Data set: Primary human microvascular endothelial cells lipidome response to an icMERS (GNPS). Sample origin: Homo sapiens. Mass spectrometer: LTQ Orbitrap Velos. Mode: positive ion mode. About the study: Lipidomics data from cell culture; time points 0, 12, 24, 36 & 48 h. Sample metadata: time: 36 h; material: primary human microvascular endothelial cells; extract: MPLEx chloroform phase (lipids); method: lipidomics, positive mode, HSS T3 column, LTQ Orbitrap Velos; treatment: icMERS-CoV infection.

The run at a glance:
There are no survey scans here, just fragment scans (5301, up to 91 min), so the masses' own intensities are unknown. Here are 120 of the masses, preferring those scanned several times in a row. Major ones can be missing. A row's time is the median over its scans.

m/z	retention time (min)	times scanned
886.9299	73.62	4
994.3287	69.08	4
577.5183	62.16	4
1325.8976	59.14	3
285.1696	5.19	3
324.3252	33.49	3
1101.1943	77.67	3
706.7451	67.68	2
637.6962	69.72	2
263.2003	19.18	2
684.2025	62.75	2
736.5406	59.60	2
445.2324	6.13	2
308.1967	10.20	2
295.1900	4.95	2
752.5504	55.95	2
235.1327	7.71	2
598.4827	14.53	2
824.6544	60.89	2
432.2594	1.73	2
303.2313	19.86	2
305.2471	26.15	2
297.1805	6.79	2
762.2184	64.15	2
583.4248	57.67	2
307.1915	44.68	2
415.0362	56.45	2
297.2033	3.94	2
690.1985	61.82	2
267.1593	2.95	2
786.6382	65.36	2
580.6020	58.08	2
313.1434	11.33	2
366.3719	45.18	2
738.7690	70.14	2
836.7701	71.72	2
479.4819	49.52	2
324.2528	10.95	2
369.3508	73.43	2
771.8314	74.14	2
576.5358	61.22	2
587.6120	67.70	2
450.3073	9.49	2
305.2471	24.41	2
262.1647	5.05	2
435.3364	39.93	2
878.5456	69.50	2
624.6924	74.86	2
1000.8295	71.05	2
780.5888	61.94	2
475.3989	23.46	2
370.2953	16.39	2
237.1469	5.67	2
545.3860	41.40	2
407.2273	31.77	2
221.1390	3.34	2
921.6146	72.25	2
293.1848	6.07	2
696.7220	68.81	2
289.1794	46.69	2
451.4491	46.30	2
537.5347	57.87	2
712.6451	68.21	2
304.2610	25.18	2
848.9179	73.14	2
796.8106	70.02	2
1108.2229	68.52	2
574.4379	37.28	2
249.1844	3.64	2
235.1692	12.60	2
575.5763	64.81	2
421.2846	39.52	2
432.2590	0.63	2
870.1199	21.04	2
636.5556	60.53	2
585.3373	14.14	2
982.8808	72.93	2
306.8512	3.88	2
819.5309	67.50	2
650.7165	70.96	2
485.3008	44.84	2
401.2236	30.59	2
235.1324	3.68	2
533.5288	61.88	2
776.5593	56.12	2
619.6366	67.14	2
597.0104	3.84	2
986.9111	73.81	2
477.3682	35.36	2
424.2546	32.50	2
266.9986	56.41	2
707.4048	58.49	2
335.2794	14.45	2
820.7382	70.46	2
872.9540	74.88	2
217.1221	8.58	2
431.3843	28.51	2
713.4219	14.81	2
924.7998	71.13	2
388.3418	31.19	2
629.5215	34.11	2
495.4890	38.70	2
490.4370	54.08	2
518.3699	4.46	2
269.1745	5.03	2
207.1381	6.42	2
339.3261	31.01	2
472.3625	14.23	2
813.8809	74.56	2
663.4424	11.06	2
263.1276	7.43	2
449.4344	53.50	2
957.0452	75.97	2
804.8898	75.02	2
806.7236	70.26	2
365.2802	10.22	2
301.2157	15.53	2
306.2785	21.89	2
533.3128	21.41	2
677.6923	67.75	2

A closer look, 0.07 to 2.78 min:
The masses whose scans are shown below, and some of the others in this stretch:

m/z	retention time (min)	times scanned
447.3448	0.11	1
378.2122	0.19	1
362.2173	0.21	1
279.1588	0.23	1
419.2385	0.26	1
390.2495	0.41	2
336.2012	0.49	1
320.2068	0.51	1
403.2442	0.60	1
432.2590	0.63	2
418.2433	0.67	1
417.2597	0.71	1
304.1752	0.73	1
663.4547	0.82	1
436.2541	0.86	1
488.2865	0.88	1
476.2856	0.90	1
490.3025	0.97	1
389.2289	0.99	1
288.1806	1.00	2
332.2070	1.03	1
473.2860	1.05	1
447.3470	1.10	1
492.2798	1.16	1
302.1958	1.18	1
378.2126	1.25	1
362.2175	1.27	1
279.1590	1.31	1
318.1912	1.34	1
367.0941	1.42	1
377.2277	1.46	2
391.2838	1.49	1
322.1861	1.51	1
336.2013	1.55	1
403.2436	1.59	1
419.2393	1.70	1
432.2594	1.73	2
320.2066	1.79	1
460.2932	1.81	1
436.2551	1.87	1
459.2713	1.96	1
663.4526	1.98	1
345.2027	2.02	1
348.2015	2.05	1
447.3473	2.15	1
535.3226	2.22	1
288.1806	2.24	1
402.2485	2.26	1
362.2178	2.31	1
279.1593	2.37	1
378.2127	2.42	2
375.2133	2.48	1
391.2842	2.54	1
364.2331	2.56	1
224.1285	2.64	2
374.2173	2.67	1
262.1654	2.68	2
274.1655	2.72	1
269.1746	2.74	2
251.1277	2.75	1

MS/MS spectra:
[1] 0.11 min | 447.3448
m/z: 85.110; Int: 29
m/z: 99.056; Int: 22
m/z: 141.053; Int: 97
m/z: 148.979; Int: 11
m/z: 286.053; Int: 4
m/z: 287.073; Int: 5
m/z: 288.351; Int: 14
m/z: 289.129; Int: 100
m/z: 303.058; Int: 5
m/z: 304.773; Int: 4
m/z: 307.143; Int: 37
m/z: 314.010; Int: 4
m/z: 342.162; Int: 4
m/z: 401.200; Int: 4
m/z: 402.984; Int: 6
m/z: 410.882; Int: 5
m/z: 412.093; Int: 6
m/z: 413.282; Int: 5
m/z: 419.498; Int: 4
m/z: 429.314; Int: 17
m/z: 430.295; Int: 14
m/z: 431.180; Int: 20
Best ion formula, uncertain: C28H47O4+. A better scan would help confirm this. Some main peaks are unassigned, so the spectrum may be mixed.

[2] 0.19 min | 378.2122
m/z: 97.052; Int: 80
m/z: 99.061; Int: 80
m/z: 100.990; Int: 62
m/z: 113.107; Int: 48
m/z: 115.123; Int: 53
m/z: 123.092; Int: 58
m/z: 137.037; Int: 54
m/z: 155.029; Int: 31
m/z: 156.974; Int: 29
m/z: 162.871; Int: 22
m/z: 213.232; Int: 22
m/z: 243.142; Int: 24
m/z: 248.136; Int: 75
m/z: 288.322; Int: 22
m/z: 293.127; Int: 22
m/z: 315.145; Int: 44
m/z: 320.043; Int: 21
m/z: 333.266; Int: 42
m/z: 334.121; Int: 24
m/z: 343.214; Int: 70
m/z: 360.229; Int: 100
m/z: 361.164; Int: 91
By mass alone: 123.092 C7H11N2+, 115.123 C6H15N2+, 113.107 C6H13N2+. No confident formula. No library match.

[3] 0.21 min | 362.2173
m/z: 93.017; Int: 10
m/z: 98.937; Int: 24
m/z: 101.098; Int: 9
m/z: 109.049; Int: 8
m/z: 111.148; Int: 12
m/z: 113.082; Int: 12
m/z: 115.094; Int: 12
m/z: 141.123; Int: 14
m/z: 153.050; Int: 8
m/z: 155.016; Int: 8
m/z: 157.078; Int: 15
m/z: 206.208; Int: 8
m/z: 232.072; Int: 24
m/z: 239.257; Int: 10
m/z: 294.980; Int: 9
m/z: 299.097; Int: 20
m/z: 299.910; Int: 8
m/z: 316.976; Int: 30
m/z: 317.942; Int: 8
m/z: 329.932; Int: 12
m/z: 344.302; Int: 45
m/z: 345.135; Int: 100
By mass alone: 113.082 C4H9N4+, 109.049 C3H9O4+. No confident formula. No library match.

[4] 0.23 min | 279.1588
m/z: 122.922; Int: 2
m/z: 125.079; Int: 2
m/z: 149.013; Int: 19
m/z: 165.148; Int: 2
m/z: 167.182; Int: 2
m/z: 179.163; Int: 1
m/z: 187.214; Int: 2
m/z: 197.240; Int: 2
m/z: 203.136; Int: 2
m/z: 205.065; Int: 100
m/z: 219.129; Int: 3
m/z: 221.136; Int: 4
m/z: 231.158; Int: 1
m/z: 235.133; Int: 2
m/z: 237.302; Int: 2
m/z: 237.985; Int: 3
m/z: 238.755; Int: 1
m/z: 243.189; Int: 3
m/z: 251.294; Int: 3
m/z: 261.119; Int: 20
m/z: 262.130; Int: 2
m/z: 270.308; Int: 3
Best ion formula, uncertain: C16H23O4+. A better scan would help confirm this. Some main peaks are unassigned, so the spectrum may be mixed.

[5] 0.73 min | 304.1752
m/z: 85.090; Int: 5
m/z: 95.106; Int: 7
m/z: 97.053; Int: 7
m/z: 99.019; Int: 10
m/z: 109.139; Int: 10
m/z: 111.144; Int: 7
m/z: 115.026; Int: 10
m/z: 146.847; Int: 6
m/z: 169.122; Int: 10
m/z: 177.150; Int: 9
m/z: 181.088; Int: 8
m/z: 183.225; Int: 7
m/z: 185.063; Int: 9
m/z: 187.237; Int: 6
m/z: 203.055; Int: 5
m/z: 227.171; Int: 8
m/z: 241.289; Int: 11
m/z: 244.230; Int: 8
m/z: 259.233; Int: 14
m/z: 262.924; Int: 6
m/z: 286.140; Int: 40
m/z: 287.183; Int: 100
Best ion formula, uncertain: C14H26NO6+. A better scan would help confirm this. Some main peaks are unassigned, so the spectrum may be mixed.

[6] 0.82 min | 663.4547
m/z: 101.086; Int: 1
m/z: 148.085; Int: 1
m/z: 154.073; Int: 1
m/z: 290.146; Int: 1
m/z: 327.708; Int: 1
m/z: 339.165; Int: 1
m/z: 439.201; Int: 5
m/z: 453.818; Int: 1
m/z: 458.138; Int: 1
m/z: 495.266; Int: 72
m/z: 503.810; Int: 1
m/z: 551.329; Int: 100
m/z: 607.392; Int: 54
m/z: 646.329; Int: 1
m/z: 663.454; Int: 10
[M+H]+ of C42H63O4P; probably Tris(2,4-di-tert-butylphenyl)phosphate, CC(C)(C)c1ccc(OP(=O)(Oc2ccc(C(C)(C)C)cc2C(C)(C)C)Oc2ccc(C(C)(C)C)cc2C(C)(C)C)c(C(C)(C)C)c1 or a near isomer. Class: Organic phosphoric acids and derivatives.
Peak formulas, by exact mass:
  663.454 precursor
  607.392 C38H56O4P+ loss of C4H8
  551.329 C34H48O4P+
  495.266 C30H40O4P+
Candidates for C42H63O4P [M+H]+, with the chance of each:
  Tris(2,4-di-tert-butylphenyl)phosphate, CC(C)(C)c1ccc(OP(=O)(Oc2ccc(C(C)(C)C)cc2C(C)(C)C)Oc2ccc(C(C)(C)C)cc2C(C)(C)C)c(C(C)(C)C)c1, p=40%
  tris(3,5-ditert-butylphenyl) phosphate, CC(C)(C)c1cc(OP(=O)(Oc2cc(C(C)(C)C)cc(C(C)(C)C)c2)Oc2cc(C(C)(C)C)cc(C(C)(C)C)c2)cc(C(C)(C)C)c1, p=4%
  other, p=56%

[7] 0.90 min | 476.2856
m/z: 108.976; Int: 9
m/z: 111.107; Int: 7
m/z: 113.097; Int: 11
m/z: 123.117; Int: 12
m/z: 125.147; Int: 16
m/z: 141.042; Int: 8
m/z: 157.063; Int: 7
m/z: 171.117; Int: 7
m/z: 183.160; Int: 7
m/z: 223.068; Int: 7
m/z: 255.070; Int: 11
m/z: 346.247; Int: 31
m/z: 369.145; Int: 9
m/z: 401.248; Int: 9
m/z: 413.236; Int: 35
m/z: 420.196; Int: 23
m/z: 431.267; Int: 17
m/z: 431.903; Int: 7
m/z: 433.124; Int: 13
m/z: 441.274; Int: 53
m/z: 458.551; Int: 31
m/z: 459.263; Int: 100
Best ion formula, uncertain: C24H38N5O5+.

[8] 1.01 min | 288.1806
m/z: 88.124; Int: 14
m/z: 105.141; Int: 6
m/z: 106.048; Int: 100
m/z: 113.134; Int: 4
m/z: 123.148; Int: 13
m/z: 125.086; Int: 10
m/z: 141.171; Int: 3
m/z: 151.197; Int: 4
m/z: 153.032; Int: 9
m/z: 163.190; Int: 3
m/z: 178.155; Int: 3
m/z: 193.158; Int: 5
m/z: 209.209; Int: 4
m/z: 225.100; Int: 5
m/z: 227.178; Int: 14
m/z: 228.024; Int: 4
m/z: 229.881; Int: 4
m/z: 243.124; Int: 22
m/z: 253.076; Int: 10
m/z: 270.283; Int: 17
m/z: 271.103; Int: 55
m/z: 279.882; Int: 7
Best ion formula, uncertain: C14H26NO5+. A better scan would help confirm this. Some main peaks are unassigned, so the spectrum may be mixed.

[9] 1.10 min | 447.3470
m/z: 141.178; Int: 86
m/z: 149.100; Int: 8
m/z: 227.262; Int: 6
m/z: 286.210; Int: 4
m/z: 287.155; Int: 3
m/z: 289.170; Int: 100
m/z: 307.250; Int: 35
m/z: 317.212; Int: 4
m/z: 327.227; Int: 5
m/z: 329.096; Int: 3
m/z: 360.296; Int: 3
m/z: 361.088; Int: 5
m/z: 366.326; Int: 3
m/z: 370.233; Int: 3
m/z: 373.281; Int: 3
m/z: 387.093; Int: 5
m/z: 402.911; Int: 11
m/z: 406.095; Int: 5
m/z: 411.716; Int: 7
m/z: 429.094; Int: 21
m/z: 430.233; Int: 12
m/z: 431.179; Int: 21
Best ion formula, uncertain: C28H47O4+. A better scan would help confirm this. Some main peaks are unassigned, so the spectrum may be mixed.

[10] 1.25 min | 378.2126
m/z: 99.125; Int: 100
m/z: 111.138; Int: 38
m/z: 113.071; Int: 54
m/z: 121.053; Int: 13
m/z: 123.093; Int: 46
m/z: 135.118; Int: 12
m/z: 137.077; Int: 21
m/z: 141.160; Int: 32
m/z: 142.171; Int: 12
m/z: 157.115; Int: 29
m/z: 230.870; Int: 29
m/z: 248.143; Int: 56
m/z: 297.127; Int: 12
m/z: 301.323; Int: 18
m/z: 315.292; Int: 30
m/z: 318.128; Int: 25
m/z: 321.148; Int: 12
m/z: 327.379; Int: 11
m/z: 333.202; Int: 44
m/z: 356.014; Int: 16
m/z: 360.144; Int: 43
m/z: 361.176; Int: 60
By mass alone: 113.071 C5H9N2O+. No confident formula. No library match.

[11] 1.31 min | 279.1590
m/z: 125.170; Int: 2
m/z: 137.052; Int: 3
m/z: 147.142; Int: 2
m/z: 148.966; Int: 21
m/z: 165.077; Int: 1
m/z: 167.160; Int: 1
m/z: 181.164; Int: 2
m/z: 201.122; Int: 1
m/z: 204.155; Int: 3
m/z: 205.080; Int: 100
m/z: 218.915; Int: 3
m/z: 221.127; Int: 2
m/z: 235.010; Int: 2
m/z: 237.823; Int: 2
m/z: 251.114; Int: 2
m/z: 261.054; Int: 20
Composition C16H23O4+; not identified further. A better scan would help confirm this. Some main peaks are unassigned, so the spectrum may be mixed.

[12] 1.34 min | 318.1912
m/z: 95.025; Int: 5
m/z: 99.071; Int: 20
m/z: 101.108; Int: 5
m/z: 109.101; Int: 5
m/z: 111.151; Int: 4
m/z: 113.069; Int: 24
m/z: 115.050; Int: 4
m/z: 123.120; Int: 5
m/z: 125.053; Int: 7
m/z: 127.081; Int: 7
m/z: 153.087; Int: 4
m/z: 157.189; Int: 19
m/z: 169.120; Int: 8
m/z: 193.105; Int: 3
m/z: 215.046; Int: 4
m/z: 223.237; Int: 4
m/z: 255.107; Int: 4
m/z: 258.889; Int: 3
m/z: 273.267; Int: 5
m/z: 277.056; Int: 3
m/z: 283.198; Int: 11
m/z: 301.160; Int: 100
Best ion formula, uncertain: C15H28NO6+. A better scan would help confirm this.

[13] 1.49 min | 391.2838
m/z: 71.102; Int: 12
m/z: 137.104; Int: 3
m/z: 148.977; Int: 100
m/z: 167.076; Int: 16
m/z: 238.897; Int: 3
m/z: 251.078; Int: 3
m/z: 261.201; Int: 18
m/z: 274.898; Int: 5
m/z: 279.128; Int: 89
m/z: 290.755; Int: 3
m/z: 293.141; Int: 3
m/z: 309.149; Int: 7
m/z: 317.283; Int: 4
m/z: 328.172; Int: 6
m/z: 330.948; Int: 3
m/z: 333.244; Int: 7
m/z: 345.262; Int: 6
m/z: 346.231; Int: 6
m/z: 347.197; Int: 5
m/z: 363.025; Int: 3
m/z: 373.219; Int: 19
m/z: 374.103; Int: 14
Best ion formula, uncertain: C24H39O4+. Some main peaks are unassigned, so the spectrum may be mixed.

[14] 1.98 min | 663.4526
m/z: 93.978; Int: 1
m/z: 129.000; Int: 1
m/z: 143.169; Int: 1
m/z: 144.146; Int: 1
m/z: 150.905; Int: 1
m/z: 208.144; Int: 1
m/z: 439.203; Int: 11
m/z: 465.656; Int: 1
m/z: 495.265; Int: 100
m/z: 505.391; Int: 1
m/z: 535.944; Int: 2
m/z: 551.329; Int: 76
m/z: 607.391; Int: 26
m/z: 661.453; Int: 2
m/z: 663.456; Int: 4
[M+H]+ of C42H63O4P; probably Tris(2,4-di-tert-butylphenyl)phosphate, CC(C)(C)c1ccc(OP(=O)(Oc2ccc(C(C)(C)C)cc2C(C)(C)C)Oc2ccc(C(C)(C)C)cc2C(C)(C)C)c(C(C)(C)C)c1 or a near isomer. Class: Organic phosphoric acids and derivatives.
Peak formulas, by exact mass:
  607.391 C38H56O4P+ loss of C4H8
  551.329 C34H48O4P+
  495.265 C30H40O4P+
  439.203 C26H32O4P+
Candidates for C42H63O4P [M+H]+, with the chance of each:
  Tris(2,4-di-tert-butylphenyl)phosphate, CC(C)(C)c1ccc(OP(=O)(Oc2ccc(C(C)(C)C)cc2C(C)(C)C)Oc2ccc(C(C)(C)C)cc2C(C)(C)C)c(C(C)(C)C)c1, p=40%
  tris(3,5-ditert-butylphenyl) phosphate, CC(C)(C)c1cc(OP(=O)(Oc2cc(C(C)(C)C)cc(C(C)(C)C)c2)Oc2cc(C(C)(C)C)cc(C(C)(C)C)c2)cc(C(C)(C)C)c1, p=4%
  other, p=56%

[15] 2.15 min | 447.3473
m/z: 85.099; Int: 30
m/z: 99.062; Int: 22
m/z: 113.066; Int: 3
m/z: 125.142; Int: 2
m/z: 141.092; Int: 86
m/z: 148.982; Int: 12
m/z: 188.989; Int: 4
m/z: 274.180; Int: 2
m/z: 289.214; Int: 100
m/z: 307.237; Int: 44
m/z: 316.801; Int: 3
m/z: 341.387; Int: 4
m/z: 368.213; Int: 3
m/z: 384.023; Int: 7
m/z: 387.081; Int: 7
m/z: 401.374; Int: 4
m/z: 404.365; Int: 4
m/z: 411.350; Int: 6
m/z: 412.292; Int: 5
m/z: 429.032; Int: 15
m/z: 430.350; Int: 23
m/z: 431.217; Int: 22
Best ion formula, uncertain: C28H47O4+. A better scan would help confirm this.

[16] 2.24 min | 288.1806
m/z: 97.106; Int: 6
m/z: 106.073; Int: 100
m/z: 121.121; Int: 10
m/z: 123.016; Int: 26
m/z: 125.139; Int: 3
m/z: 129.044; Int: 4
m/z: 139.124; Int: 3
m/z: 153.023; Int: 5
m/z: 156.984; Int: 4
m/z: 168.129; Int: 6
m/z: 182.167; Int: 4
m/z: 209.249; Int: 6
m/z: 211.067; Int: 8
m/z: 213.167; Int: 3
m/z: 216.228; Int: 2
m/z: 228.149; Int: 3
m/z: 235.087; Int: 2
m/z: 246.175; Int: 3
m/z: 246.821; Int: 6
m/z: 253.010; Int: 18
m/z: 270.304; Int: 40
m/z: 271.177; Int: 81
Best ion formula, uncertain: C14H26NO5+. A better scan would help confirm this. Some main peaks are unassigned, so the spectrum may be mixed.

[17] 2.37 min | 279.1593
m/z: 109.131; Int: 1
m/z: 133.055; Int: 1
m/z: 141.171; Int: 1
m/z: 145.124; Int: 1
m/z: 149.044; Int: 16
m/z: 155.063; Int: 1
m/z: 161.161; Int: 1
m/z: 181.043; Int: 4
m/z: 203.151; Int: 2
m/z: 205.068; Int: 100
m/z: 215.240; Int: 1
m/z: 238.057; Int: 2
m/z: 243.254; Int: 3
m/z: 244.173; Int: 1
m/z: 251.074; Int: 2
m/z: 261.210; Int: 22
Composition C16H23O4+; not identified further. A better scan would help confirm this. Some main peaks are unassigned, so the spectrum may be mixed.

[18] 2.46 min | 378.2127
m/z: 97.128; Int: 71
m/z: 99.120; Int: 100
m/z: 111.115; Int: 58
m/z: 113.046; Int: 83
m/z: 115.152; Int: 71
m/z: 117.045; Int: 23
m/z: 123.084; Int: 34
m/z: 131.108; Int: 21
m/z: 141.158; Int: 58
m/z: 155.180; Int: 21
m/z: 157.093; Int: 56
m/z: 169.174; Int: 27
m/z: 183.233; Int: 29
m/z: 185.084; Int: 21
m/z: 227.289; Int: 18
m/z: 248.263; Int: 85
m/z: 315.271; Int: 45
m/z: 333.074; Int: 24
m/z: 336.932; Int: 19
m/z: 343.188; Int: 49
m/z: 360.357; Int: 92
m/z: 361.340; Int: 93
By mass alone: 155.180 C11H23+, 117.045 C7H5N2+. No confident formula. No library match.

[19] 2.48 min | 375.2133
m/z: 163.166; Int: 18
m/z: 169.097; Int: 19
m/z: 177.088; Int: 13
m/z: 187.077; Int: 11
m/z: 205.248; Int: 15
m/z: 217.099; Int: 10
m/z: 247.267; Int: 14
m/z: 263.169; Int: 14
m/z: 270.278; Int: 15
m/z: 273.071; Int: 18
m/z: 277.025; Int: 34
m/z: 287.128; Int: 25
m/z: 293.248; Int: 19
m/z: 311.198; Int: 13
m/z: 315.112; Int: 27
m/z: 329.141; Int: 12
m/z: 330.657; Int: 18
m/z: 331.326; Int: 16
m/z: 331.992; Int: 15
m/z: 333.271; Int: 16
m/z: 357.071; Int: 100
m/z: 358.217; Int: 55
Mass differences fit CH2O2 + H2O to 311.198. By mass alone: 169.097 C8H13N2O2+. No confident formula. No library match.

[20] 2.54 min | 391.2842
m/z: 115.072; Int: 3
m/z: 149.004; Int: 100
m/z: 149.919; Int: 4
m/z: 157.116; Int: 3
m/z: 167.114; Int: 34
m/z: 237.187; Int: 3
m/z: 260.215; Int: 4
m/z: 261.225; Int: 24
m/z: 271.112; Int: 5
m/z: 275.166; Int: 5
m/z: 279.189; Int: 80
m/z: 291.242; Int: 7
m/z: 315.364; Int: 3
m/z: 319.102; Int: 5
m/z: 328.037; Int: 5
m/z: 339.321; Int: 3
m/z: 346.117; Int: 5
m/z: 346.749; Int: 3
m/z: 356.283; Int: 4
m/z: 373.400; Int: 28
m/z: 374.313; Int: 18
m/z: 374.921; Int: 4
Best ion formula, uncertain: C24H39O4+. A better scan would help confirm this. Some main peaks are unassigned, so the spectrum may be mixed.

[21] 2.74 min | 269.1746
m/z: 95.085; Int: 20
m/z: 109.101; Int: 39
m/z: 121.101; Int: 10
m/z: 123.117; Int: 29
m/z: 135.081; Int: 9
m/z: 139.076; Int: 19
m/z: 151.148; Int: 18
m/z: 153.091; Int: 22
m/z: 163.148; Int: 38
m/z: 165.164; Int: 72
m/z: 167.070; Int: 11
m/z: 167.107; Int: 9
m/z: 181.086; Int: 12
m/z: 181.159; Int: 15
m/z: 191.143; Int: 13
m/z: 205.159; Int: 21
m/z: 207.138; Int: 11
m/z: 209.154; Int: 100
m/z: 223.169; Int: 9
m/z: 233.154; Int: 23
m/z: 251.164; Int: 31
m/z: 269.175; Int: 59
Composition C15H25O4+; not identified further.
Peak formulas, by exact mass:
  269.175 precursor
  251.164 C15H23O3+ loss of H2O
  233.154 C15H21O2+ loss of 2 H2O
  223.169 C14H23O2+ loss of CH2O2
  209.154 C13H21O2+ loss of C2H4O2
  207.138 C13H19O2+ loss of C2H6O2
  205.159 C14H21O+ loss of CH2O2 + H2O
  191.143 C13H19O+ loss of C2H6O3
  181.159 C12H21O+ loss of C3H4O3
  181.086 C10H13O3+ loss of C5H12O
  167.107 C10H15O2+
  167.070 C9H11O3+
  165.164 C12H21+
  163.148 C12H19+
  153.091 C9H13O2+
  151.148 C11H19+
  139.076 C8H11O2+
  135.081 C9H11O+
  123.117 C9H15+
  121.101 C9H13+
  109.101 C8H13+
  95.085 C7H11+

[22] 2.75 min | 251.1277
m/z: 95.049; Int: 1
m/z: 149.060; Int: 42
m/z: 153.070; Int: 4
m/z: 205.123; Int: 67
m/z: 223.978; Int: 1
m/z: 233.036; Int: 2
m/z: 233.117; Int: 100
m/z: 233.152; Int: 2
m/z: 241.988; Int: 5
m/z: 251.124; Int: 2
Ion C14H19O4+, likely [M+H]+ of C14H18O4; structure open. Class: Organooxygen compounds.
Peak formulas, by exact mass:
  233.117 C14H17O3+ loss of H2O
  205.123 C13H17O2+ loss of CH2O2
  149.060 C9H9O2+
Candidates for C14H18O4 [M+H]+, with the chance of each:
  5-(4-ethoxyphenyl)-3-methyl-5-oxopentanoic acid, CCOc1ccc(C(=O)CC(C)CC(=O)O)cc1, p=22%
  6-(4-ethoxyphenyl)-6-oxohexanoic acid, CCOc1ccc(C(=O)CCCCC(=O)O)cc1, p=17%
  other, p=61%

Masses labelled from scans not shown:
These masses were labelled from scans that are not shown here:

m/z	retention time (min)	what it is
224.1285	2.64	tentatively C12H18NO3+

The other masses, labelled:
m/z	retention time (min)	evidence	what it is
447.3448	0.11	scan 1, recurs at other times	tentatively C28H47O4+ (the spectrum may be mixed) (perhaps background, or a peak's tail)
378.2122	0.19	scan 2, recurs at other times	unlabelled (perhaps background, or a peak's tail)
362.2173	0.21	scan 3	unlabelled
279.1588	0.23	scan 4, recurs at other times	tentatively C16H23O4+ (the spectrum may be mixed) (perhaps background, or a peak's tail)
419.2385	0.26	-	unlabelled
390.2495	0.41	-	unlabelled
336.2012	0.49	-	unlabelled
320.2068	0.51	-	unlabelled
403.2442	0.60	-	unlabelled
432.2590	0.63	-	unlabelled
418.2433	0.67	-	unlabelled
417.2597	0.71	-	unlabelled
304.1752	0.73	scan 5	tentatively C14H26NO6+ (the spectrum may be mixed)
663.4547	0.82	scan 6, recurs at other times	likely Tris(2,4-di-tert-butylphenyl)phosphate or an isomer, C42H63O4P [M+H]+, usually a lab contaminant (perhaps background, or a peak's tail)
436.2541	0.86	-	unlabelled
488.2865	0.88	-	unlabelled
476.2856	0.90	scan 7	tentatively C24H38N5O5+
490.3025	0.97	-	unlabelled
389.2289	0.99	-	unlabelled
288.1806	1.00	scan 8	tentatively C14H26NO5+ (the spectrum may be mixed)
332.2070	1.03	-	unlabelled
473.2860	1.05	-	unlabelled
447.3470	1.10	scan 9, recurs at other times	tentatively C28H47O4+ (the spectrum may be mixed) (perhaps background, or a peak's tail)
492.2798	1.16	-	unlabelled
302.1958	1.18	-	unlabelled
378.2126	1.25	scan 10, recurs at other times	unlabelled (perhaps background, or a peak's tail)
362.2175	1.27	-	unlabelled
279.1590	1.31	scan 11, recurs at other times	probably C16H23O4+ (the spectrum may be mixed) (perhaps background, or a peak's tail)
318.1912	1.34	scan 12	tentatively C15H28NO6+
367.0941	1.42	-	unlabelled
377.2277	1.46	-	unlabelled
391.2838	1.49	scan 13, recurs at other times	tentatively C24H39O4+ (the spectrum may be mixed) (perhaps background, or a peak's tail)
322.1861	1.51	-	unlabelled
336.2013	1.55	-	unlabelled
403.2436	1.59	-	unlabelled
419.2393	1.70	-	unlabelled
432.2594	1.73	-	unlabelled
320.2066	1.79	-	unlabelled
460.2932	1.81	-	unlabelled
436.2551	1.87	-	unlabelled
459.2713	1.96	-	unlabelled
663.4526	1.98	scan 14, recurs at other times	likely Tris(2,4-di-tert-butylphenyl)phosphate or an isomer, C42H63O4P [M+H]+, usually a lab contaminant (perhaps background, or a peak's tail)
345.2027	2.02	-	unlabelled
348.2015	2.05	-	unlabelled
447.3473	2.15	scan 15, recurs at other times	tentatively C28H47O4+ (perhaps background, or a peak's tail)
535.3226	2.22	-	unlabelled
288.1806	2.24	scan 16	tentatively C14H26NO5+ (the spectrum may be mixed)
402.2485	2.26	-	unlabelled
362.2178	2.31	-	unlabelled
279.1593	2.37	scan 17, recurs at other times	probably C16H23O4+ (the spectrum may be mixed) (perhaps background, or a peak's tail)
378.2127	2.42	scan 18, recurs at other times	unlabelled (perhaps background, or a peak's tail)
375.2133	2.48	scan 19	unlabelled
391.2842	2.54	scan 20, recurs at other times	tentatively C24H39O4+ (the spectrum may be mixed) (perhaps background, or a peak's tail)
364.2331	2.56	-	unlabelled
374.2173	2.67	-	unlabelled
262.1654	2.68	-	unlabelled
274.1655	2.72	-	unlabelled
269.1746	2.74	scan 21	C15H25O4+
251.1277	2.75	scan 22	probably C14H18O4 [M+H]+